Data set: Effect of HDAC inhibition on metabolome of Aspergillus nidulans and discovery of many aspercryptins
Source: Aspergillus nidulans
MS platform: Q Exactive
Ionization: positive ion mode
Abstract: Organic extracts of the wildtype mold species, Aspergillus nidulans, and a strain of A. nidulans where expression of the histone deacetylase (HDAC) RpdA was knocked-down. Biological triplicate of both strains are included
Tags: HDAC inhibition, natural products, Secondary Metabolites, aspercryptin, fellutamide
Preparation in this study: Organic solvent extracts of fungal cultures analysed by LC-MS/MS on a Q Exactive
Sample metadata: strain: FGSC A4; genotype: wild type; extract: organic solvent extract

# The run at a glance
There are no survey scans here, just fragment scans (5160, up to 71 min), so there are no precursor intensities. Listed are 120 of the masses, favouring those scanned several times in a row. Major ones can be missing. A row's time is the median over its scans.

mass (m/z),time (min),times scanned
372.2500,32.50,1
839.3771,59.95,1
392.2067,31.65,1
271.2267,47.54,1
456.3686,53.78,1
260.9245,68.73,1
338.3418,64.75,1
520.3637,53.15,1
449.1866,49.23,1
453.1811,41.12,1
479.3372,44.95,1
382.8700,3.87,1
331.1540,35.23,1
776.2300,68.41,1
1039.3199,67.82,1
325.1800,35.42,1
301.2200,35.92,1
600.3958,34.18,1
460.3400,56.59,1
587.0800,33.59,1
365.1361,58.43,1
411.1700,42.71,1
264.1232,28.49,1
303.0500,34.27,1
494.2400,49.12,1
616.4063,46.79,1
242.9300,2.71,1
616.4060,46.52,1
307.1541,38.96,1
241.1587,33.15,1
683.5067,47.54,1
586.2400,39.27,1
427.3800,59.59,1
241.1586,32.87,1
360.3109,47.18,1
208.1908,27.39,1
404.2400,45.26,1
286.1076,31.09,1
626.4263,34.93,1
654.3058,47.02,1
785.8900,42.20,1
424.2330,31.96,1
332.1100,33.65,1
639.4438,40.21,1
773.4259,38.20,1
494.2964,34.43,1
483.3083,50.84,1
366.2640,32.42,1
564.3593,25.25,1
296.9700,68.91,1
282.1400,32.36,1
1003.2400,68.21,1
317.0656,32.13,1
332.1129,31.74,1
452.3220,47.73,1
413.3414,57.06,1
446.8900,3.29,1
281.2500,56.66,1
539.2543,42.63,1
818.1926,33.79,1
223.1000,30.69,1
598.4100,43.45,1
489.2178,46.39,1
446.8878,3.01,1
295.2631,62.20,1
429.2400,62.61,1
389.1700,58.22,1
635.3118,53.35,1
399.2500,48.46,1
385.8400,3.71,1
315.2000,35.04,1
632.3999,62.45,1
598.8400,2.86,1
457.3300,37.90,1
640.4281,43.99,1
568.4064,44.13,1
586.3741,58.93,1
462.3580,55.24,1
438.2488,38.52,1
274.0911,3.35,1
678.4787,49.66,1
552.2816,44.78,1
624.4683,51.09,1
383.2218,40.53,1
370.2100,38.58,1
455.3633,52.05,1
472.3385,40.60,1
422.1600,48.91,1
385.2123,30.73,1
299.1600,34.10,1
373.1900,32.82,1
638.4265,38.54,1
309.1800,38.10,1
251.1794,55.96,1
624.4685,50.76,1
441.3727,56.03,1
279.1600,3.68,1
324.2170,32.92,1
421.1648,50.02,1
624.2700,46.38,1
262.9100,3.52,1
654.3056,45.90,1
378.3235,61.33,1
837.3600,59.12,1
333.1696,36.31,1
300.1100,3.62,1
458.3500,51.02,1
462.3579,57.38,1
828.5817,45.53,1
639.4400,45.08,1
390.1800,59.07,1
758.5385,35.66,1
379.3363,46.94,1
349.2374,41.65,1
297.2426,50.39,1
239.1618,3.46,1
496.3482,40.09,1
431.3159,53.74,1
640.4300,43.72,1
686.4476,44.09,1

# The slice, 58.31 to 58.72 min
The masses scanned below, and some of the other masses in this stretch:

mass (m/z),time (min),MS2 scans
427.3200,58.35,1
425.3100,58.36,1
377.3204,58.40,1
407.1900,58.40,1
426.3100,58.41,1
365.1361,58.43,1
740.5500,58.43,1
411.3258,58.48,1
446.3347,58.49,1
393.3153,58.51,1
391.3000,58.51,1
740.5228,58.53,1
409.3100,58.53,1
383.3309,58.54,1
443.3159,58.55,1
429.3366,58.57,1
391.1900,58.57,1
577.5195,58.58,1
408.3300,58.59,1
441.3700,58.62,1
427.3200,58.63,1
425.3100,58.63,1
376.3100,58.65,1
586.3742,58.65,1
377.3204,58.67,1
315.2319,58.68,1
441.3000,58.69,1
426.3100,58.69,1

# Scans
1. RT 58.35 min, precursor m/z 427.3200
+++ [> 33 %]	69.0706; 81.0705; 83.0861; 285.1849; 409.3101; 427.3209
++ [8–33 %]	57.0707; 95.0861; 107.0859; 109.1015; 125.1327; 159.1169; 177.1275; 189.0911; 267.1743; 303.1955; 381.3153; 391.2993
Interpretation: Ion formula C28H43O3+; adduct and structure open. Class: Steroids and steroid derivatives.
Fragment ions: 57.0707: C4H9+; 69.0706: C5H9+; 81.0705: C6H9+; 83.0861: C6H11+; 95.0861: C7H11+; 107.0859: C8H11+; 109.1015: C8H13+; 125.1327: C9H17+; 159.1169: C12H15+; 177.1275: C12H17O+; 189.0911: C12H13O2+; 267.1743: C19H23O+; 285.1849: C19H25O2+; 303.1955: C19H27O3+; 381.3153: C27H41O+ (loss of CH2O2); 391.2993: C28H39O+ (loss of 2 H2O); 409.3101: C28H41O2+ (loss of H2O); 427.3209: precursor

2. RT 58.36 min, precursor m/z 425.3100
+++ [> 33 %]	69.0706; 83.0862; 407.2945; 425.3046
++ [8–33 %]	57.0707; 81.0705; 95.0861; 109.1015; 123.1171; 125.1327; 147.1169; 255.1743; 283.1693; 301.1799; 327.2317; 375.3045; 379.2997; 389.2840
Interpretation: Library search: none. No formula scored well. By mass alone: 147.1169 C11H15+, 125.1327 C9H17+, 123.1171 C9H15+, 109.1015 C8H13+, 95.0861 C7H11+, 83.0862 C6H11+, 81.0705 C6H9+, 69.0706 C5H9+, 57.0707 C4H9+.

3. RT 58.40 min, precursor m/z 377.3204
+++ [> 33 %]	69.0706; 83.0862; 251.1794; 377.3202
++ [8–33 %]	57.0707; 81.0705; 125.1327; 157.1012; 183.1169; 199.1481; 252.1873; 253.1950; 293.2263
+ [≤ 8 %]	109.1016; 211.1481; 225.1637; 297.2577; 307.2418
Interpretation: Ion formula C28H41+; adduct and structure open.
Fragment ions: 57.0707: C4H9+; 69.0706: C5H9+; 81.0705: C6H9+; 83.0862: C6H11+; 109.1016: C8H13+; 125.1327: C9H17+; 157.1012: C12H13+; 183.1169: C14H15+; 199.1481: C15H19+; 211.1481: C16H19+; 225.1637: C17H21+; 251.1794: C19H23+; 252.1873: C19H24+•; 253.1950: C19H25+; 293.2263: C22H29+ (loss of C6H12); 297.2577: C22H33+ (loss of C6H8); 307.2418: C23H31+ (loss of C5H10); 377.3202: precursor

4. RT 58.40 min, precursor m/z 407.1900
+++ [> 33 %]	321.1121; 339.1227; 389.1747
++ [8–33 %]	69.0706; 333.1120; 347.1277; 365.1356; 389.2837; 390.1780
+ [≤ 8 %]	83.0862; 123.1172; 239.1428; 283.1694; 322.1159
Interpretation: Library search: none. No formula scored well. By mass alone: 83.0862 C6H11+, 69.0706 C5H9+.

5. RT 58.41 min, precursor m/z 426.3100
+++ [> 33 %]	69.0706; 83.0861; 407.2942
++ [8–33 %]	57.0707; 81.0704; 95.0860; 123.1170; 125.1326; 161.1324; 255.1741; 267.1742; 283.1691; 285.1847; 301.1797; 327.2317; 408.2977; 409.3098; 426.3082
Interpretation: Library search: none. Ranked ion formulas (unconfirmed): C26H40N3O2+ 0.59. The first would be C26H39N3O2 as [M+H]+. If C26H40N3O2+: assigned ions: 267.1742 C19H23O+, 161.1324 C12H17+, 125.1326 C9H17+, 123.1170 C9H15+, 95.0860 C7H11+, 83.0861 C6H11+, 81.0704 C6H9+, 69.0706 C5H9+, 57.0707 C4H9+.

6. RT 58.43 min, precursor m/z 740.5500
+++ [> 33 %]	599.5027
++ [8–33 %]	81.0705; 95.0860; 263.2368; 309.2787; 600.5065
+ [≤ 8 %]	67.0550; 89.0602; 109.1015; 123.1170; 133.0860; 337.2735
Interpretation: Tentative composition C38H78NO12+. This scan alone may not settle the call. Much of the strong signal is not assigned to this ion.

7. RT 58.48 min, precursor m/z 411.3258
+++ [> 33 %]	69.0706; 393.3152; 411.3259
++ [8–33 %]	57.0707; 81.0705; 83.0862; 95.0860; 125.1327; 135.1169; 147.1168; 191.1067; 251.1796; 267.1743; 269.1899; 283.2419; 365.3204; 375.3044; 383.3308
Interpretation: Ion formula C28H43O2+; adduct and structure open.
Fragment ions: 57.0707: C4H9+; 69.0706: C5H9+; 81.0705: C6H9+; 83.0862: C6H11+; 95.0860: C7H11+; 125.1327: C9H17+; 135.1169: C10H15+; 147.1168: C11H15+; 191.1067: C12H15O2+; 251.1796: C19H23+; 267.1743: C19H23O+; 269.1899: C19H25O+; 283.2419: C21H31+; 365.3204: C27H41+ (loss of CH2O2); 375.3044: C28H39+ (loss of 2 H2O); 383.3308: C27H43O+ (loss of CO); 393.3152: C28H41O+ (loss of H2O); 411.3259: precursor

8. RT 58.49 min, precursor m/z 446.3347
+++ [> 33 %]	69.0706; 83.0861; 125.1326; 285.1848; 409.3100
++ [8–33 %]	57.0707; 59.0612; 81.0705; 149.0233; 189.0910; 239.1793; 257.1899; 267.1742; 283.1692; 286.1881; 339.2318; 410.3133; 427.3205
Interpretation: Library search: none. No formula scored well. Neutral losses: 2 H2O to 410.3133. By mass alone: 125.1326 C9H17+, 83.0861 C6H11+, 81.0705 C6H9+, 69.0706 C5H9+, 59.0612 C2H7N2+, 57.0707 C4H9+.

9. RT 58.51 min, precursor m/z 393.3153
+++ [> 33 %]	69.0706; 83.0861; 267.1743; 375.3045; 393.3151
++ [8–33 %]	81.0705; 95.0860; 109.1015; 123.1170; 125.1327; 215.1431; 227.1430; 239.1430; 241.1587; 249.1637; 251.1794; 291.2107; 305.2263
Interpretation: Ion formula C28H41O+; adduct and structure open.
Fragment ions: 69.0706: C5H9+; 81.0705: C6H9+; 83.0861: C6H11+; 95.0860: C7H11+; 109.1015: C8H13+; 123.1170: C9H15+; 125.1327: C9H17+; 215.1431: C15H19O+; 227.1430: C16H19O+; 239.1430: C17H19O+; 241.1587: C17H21O+; 249.1637: C19H21+; 251.1794: C19H23+; 267.1743: C19H23O+; 291.2107: C22H27+; 305.2263: C23H29+ (loss of C5H12O); 375.3045: C28H39+ (loss of H2O); 393.3151: precursor

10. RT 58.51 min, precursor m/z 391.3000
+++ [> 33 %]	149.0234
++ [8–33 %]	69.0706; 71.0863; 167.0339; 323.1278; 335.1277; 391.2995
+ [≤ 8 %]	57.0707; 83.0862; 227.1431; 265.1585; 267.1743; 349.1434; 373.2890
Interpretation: Tentative composition C28H39O+. This ion alone may not settle the call. Much of the strong signal is not assigned to this ion.

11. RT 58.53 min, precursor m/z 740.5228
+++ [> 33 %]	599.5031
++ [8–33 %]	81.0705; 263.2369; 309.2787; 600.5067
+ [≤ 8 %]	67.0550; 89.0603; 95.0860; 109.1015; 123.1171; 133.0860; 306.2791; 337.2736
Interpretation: [M+H]+ of PE 36:4, C41H74NO8P (rule-based lipid annotation). Sum composition; the individual chains are not resolved.
Fragment ions: 67.0550: C5H7+; 81.0705: C6H9+; 95.0860: C7H11+; 109.1015: C8H13+; 123.1171: C9H15+; 263.2369: C18H31O+; 306.2791: C20H36NO+; 309.2787: C20H37O2+; 337.2736: C21H37O3+; 599.5031: C39H67O4+

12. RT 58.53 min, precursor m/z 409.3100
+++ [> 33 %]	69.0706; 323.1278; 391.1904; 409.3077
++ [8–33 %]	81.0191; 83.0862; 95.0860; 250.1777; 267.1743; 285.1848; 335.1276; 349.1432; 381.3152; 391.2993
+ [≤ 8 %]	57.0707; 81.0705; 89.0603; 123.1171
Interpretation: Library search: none. No formula scored well. Neutral losses: H2O to 391.2993, CO to 381.3152. By mass alone: 123.1171 C9H15+, 95.0860 C7H11+, 89.0603 C4H9O2+, 83.0862 C6H11+, 81.0705 C6H9+, 69.0706 C5H9+, 57.0707 C4H9+.

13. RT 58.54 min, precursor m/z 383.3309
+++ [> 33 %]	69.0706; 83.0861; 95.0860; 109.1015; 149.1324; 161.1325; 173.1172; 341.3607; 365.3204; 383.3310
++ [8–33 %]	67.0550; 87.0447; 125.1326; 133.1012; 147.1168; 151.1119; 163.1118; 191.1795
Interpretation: Ion formula C27H43O+; adduct and structure open.
Chance of each structure for C27H42O [M+H]+: CC(C)C(C)C=CC(C)C1CCC2C3=CC=C4CC(O)CCC4(C)C3CCC21 (0.42); CC1=C(C=CC2=CCCC3C2CCC3C(C)C=CC(C)C(C)C)CC(O)CC1 (0.04); CC(C)C(C)C=CC(C)C1CCC2C3=CC=C4CC(O)CCC4C3CCC21C (in silico) (0.03); something else (0.51)
Fragment ions: 67.0550: C5H7+; 69.0706: C5H9+; 83.0861: C6H11+; 95.0860: C7H11+; 109.1015: C8H13+; 125.1326: C9H17+; 133.1012: C10H13+; 147.1168: C11H15+; 149.1324: C11H17+; 151.1119: C10H15O+; 161.1325: C12H17+; 163.1118: C11H15O+; 191.1795: C14H23+; 365.3204: C27H41+ (loss of H2O); 383.3310: precursor

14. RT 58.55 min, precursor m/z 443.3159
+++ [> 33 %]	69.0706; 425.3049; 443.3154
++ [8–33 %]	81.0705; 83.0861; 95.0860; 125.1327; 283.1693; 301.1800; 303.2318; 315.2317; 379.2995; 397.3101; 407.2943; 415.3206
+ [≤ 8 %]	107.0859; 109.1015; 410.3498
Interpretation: Ion formula C28H43O4+; adduct and structure open.
Fragment ions: 69.0706: C5H9+; 81.0705: C6H9+; 83.0861: C6H11+; 95.0860: C7H11+; 107.0859: C8H11+; 109.1015: C8H13+; 125.1327: C9H17+; 283.1693: C19H23O2+; 301.1800: C19H25O3+; 303.2318: C20H31O2+; 315.2317: C21H31O2+; 379.2995: C27H39O+ (loss of CH2O2 + H2O); 397.3101: C27H41O2+ (loss of CH2O2); 407.2943: C28H39O2+ (loss of 2 H2O); 415.3206: C27H43O3+ (loss of CO); 425.3049: C28H41O3+ (loss of H2O); 443.3154: precursor

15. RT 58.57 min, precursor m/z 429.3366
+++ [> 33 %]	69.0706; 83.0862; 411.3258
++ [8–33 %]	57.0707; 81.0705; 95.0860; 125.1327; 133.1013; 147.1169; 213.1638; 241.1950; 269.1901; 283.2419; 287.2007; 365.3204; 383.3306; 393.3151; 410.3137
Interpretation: Ion formula C28H45O3+; adduct and structure open.
Chance of each structure for C28H44O3 [M+H]+: Ergosterol peroxide, CC(C)C(C)C=CC(C)C1CCC2C1(C)CCC1C23C=CC2(CC(O)CCC12C)OO3 (0.06); 3beta,5alpha-dihydroxyergosta-7,22-dien-6-one, CC(C)C(C)C=CC(C)C1CCC2C3=CC(=O)C4(O)CC(O)CCC4(C)C3CCC21C (0.05); something else (0.89)
Fragment ions: 57.0707: C4H9+; 69.0706: C5H9+; 81.0705: C6H9+; 83.0862: C6H11+; 95.0860: C7H11+; 125.1327: C9H17+; 133.1013: C10H13+; 147.1169: C11H15+; 213.1638: C16H21+; 241.1950: C18H25+; 269.1901: C19H25O+; 283.2419: C21H31+; 287.2007: C19H27O2+; 365.3204: C27H41+ (loss of CH2O2 + H2O); 383.3306: C27H43O+ (loss of CH2O2); 393.3151: C28H41O+ (loss of 2 H2O); 411.3258: C28H43O2+ (loss of H2O)

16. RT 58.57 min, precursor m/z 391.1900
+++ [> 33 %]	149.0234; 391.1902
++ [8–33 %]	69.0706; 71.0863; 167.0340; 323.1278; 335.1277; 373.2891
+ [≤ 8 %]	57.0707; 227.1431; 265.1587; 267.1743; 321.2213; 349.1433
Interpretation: Tentative composition C25H27O4+.
Fragment ions: 57.0707: C4H9+; 69.0706: C5H9+; 71.0863: C5H11+; 149.0234: C8H5O3+; 167.0340: C8H7O4+; 227.1431: C16H19O+; 265.1587: C19H21O+; 267.1743: C19H23O+; 323.1278: C20H19O4+ (loss of C5H8); 335.1277: C21H19O4+ (loss of C4H8); 349.1433: C22H21O4+ (loss of C3H6); 391.1902: precursor

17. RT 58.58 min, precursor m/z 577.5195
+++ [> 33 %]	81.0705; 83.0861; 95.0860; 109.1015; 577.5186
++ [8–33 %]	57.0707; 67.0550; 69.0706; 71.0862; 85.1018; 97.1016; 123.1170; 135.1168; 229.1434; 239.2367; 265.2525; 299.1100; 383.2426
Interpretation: C37H69O4+; most likely C37H70O5 as [M+H-H2O]+. No structure assigned.
Fragment ions: 57.0707: C4H9+; 67.0550: C5H7+; 69.0706: C5H9+; 71.0862: C5H11+; 81.0705: C6H9+; 83.0861: C6H11+; 85.1018: C6H13+; 95.0860: C7H11+; 97.1016: C7H13+; 109.1015: C8H13+; 123.1170: C9H15+; 135.1168: C10H15+; 229.1434: C12H21O4+; 239.2367: C16H31O+; 265.2525: C18H33O+; 577.5186: precursor

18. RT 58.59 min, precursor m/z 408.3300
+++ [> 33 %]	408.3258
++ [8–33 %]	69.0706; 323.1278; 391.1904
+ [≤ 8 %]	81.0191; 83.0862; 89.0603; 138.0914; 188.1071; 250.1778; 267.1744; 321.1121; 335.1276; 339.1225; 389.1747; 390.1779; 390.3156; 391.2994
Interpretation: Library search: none. No formula scored well. By mass alone: 89.0603 C4H9O2+, 83.0862 C6H11+, 69.0706 C5H9+.

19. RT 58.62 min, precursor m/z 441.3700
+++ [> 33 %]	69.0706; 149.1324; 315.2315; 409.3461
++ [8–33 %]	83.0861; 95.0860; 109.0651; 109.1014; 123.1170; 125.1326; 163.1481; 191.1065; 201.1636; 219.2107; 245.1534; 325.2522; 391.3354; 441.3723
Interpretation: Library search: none. No formula scored well. Neutral losses: CH4O to 409.3461. By mass alone: 163.1481 C12H19+, 149.1324 C11H17+, 125.1326 C9H17+, 123.1170 C9H15+, 109.1014 C8H13+, 109.0651 C7H9O+, 95.0860 C7H11+, 83.0861 C6H11+, 69.0706 C5H9+.

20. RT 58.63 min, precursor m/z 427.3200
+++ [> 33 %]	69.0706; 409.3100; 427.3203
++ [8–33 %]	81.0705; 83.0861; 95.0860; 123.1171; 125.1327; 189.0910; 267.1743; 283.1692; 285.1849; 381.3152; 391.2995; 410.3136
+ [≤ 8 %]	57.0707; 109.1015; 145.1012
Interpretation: Ion formula C28H43O3+; adduct and structure open.
Fragment ions: 57.0707: C4H9+; 69.0706: C5H9+; 81.0705: C6H9+; 83.0861: C6H11+; 95.0860: C7H11+; 109.1015: C8H13+; 123.1171: C9H15+; 125.1327: C9H17+; 145.1012: C11H13+; 189.0910: C12H13O2+; 267.1743: C19H23O+; 283.1692: C19H23O2+; 285.1849: C19H25O2+; 381.3152: C27H41O+ (loss of CH2O2); 391.2995: C28H39O+ (loss of 2 H2O); 409.3100: C28H41O2+ (loss of H2O); 427.3203: precursor

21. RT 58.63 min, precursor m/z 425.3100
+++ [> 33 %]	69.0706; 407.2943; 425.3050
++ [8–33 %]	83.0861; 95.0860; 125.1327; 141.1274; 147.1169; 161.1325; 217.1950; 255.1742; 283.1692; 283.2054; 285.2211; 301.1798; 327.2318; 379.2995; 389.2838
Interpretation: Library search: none. No formula scored well. By mass alone: 161.1325 C12H17+, 147.1169 C11H15+, 125.1327 C9H17+, 95.0860 C7H11+, 83.0861 C6H11+, 69.0706 C5H9+.

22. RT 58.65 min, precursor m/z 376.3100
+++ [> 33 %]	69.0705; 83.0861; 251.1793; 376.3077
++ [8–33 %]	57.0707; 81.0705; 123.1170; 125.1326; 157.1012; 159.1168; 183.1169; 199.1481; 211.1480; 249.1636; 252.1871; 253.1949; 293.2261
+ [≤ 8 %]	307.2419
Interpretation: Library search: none. No formula scored well. By mass alone: 159.1168 C12H15+, 157.1012 C12H13+, 125.1326 C9H17+, 123.1170 C9H15+, 83.0861 C6H11+, 81.0705 C6H9+, 69.0705 C5H9+, 57.0707 C4H9+.

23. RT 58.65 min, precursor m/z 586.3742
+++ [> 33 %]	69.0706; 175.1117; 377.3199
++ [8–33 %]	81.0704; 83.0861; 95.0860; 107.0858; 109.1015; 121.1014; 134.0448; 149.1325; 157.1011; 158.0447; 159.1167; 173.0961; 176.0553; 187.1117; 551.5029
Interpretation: C34H52NO7+; most likely C34H51NO7 as [M+H]+. No structure assigned.
Fragment ions: 69.0706: C5H9+; 81.0704: C6H9+; 83.0861: C6H11+; 95.0860: C7H11+; 107.0858: C8H11+; 109.1015: C8H13+; 121.1014: C9H13+; 134.0448: C4H8NO4+; 149.1325: C11H17+; 157.1011: C12H13+; 158.0447: C6H8NO4+; 159.1167: C12H15+; 173.0961: C12H13O+; 175.1117: C12H15O+; 176.0553: C6H10NO5+; 187.1117: C13H15O+; 377.3199: C28H41+

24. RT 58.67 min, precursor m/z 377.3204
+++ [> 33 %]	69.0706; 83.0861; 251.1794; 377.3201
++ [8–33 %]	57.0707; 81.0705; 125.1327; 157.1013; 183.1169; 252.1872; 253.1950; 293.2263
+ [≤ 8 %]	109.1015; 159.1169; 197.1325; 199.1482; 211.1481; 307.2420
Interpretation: Ion formula C28H41+; adduct and structure open.
Fragment ions: 57.0707: C4H9+; 69.0706: C5H9+; 81.0705: C6H9+; 83.0861: C6H11+; 109.1015: C8H13+; 125.1327: C9H17+; 157.1013: C12H13+; 159.1169: C12H15+; 183.1169: C14H15+; 197.1325: C15H17+; 199.1482: C15H19+; 211.1481: C16H19+; 251.1794: C19H23+; 252.1872: C19H24+•; 253.1950: C19H25+; 293.2263: C22H29+ (loss of C6H12); 307.2420: C23H31+ (loss of C5H10); 377.3201: precursor

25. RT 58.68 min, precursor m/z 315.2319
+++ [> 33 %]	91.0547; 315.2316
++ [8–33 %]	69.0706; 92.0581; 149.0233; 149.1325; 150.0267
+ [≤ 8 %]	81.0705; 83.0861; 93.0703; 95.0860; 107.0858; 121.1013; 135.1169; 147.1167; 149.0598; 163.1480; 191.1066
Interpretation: Ion formula C21H31O2+; adduct and structure open.
Fragment ions: 69.0706: C5H9+; 81.0705: C6H9+; 83.0861: C6H11+; 91.0547: C7H7+; 93.0703: C7H9+; 95.0860: C7H11+; 107.0858: C8H11+; 121.1013: C9H13+; 135.1169: C10H15+; 147.1167: C11H15+; 149.0598: C9H9O2+; 149.1325: C11H17+; 163.1480: C12H19+; 191.1066: C12H15O2+; 315.2316: precursor

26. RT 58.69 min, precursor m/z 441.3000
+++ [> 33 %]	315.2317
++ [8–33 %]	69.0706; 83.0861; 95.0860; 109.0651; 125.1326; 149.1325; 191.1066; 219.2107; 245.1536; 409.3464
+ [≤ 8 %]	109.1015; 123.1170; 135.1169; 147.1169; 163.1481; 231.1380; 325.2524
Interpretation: Tentative composition C28H41O4+.
Fragment ions: 69.0706: C5H9+; 83.0861: C6H11+; 95.0860: C7H11+; 109.0651: C7H9O+; 109.1015: C8H13+; 123.1170: C9H15+; 125.1326: C9H17+; 135.1169: C10H15+; 147.1169: C11H15+; 149.1325: C11H17+; 163.1481: C12H19+; 191.1066: C12H15O2+; 219.2107: C16H27+; 231.1380: C15H19O2+; 245.1536: C16H21O2+; 315.2317: C21H31O2+; 325.2524: C23H33O+

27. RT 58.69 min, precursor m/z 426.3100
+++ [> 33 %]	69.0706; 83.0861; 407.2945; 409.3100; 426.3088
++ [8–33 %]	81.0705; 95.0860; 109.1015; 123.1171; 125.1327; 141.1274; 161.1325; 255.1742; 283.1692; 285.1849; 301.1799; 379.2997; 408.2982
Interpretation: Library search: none. Ranked ion formulas (unconfirmed): C26H40N3O2+ 0.64. The first would be C26H39N3O2 as [M+H]+. If C26H40N3O2+: fragments: 285.1849 C19H25O2+, 283.1692 C19H23O2+, 255.1742 C18H23O+, 161.1325 C12H17+, 141.1274 C9H17O+, 125.1327 C9H17+, 123.1171 C9H15+, 109.1015 C8H13+, 95.0860 C7H11+, 83.0861 C6H11+, 81.0705 C6H9+, 69.0706 C5H9+.

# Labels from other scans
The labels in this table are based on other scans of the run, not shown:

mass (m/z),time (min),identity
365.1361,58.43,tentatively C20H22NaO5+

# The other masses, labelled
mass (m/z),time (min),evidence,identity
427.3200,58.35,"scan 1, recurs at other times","C28H43O3+ (perhaps background, or a peak's tail)"
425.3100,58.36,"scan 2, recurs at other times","unknown (perhaps background, or a peak's tail)"
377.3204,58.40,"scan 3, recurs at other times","C28H41+ (perhaps background, or a peak's tail)"
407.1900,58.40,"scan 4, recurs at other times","unknown (perhaps background, or a peak's tail)"
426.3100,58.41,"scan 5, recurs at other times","unknown (perhaps background, or a peak's tail)"
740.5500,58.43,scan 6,tentatively C38H78NO12+ (the spectrum may be mixed)
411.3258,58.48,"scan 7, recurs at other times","C28H43O2+ (perhaps background, or a peak's tail)"
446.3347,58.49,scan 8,unknown
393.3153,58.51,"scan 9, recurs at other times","C28H41O+ (perhaps background, or a peak's tail)"
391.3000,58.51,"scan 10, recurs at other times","tentatively C28H39O+ (the spectrum may be mixed) (perhaps background, or a peak's tail)"
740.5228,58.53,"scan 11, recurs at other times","PE 36:4, C41H74NO8P [M+H]+ (perhaps background, or a peak's tail)"
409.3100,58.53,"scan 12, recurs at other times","unknown (perhaps background, or a peak's tail)"
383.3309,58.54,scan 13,C27H43O+
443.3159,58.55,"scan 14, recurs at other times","C28H43O4+ (perhaps background, or a peak's tail)"
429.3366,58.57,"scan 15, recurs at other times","C28H45O3+ (perhaps background, or a peak's tail)"
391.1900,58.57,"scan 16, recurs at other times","tentatively C25H27O4+ (perhaps background, or a peak's tail)"
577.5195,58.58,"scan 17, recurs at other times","probably C37H70O5 [M+H-H2O]+ (perhaps background, or a peak's tail)"
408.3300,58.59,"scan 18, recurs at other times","unknown (perhaps background, or a peak's tail)"
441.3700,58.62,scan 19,unknown
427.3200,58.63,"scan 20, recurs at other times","C28H43O3+ (perhaps background, or a peak's tail)"
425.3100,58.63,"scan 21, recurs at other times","unknown (perhaps background, or a peak's tail)"
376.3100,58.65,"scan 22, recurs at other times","unknown (perhaps background, or a peak's tail)"
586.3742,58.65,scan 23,probably C34H51NO7 [M+H]+
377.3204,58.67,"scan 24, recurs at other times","C28H41+ (perhaps background, or a peak's tail)"
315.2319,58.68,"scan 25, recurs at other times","C21H31O2+ (perhaps background, or a peak's tail)"
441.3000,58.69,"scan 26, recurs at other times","tentatively C28H41O4+ (perhaps background, or a peak's tail)"
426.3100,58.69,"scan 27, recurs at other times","unknown (perhaps background, or a peak's tail)"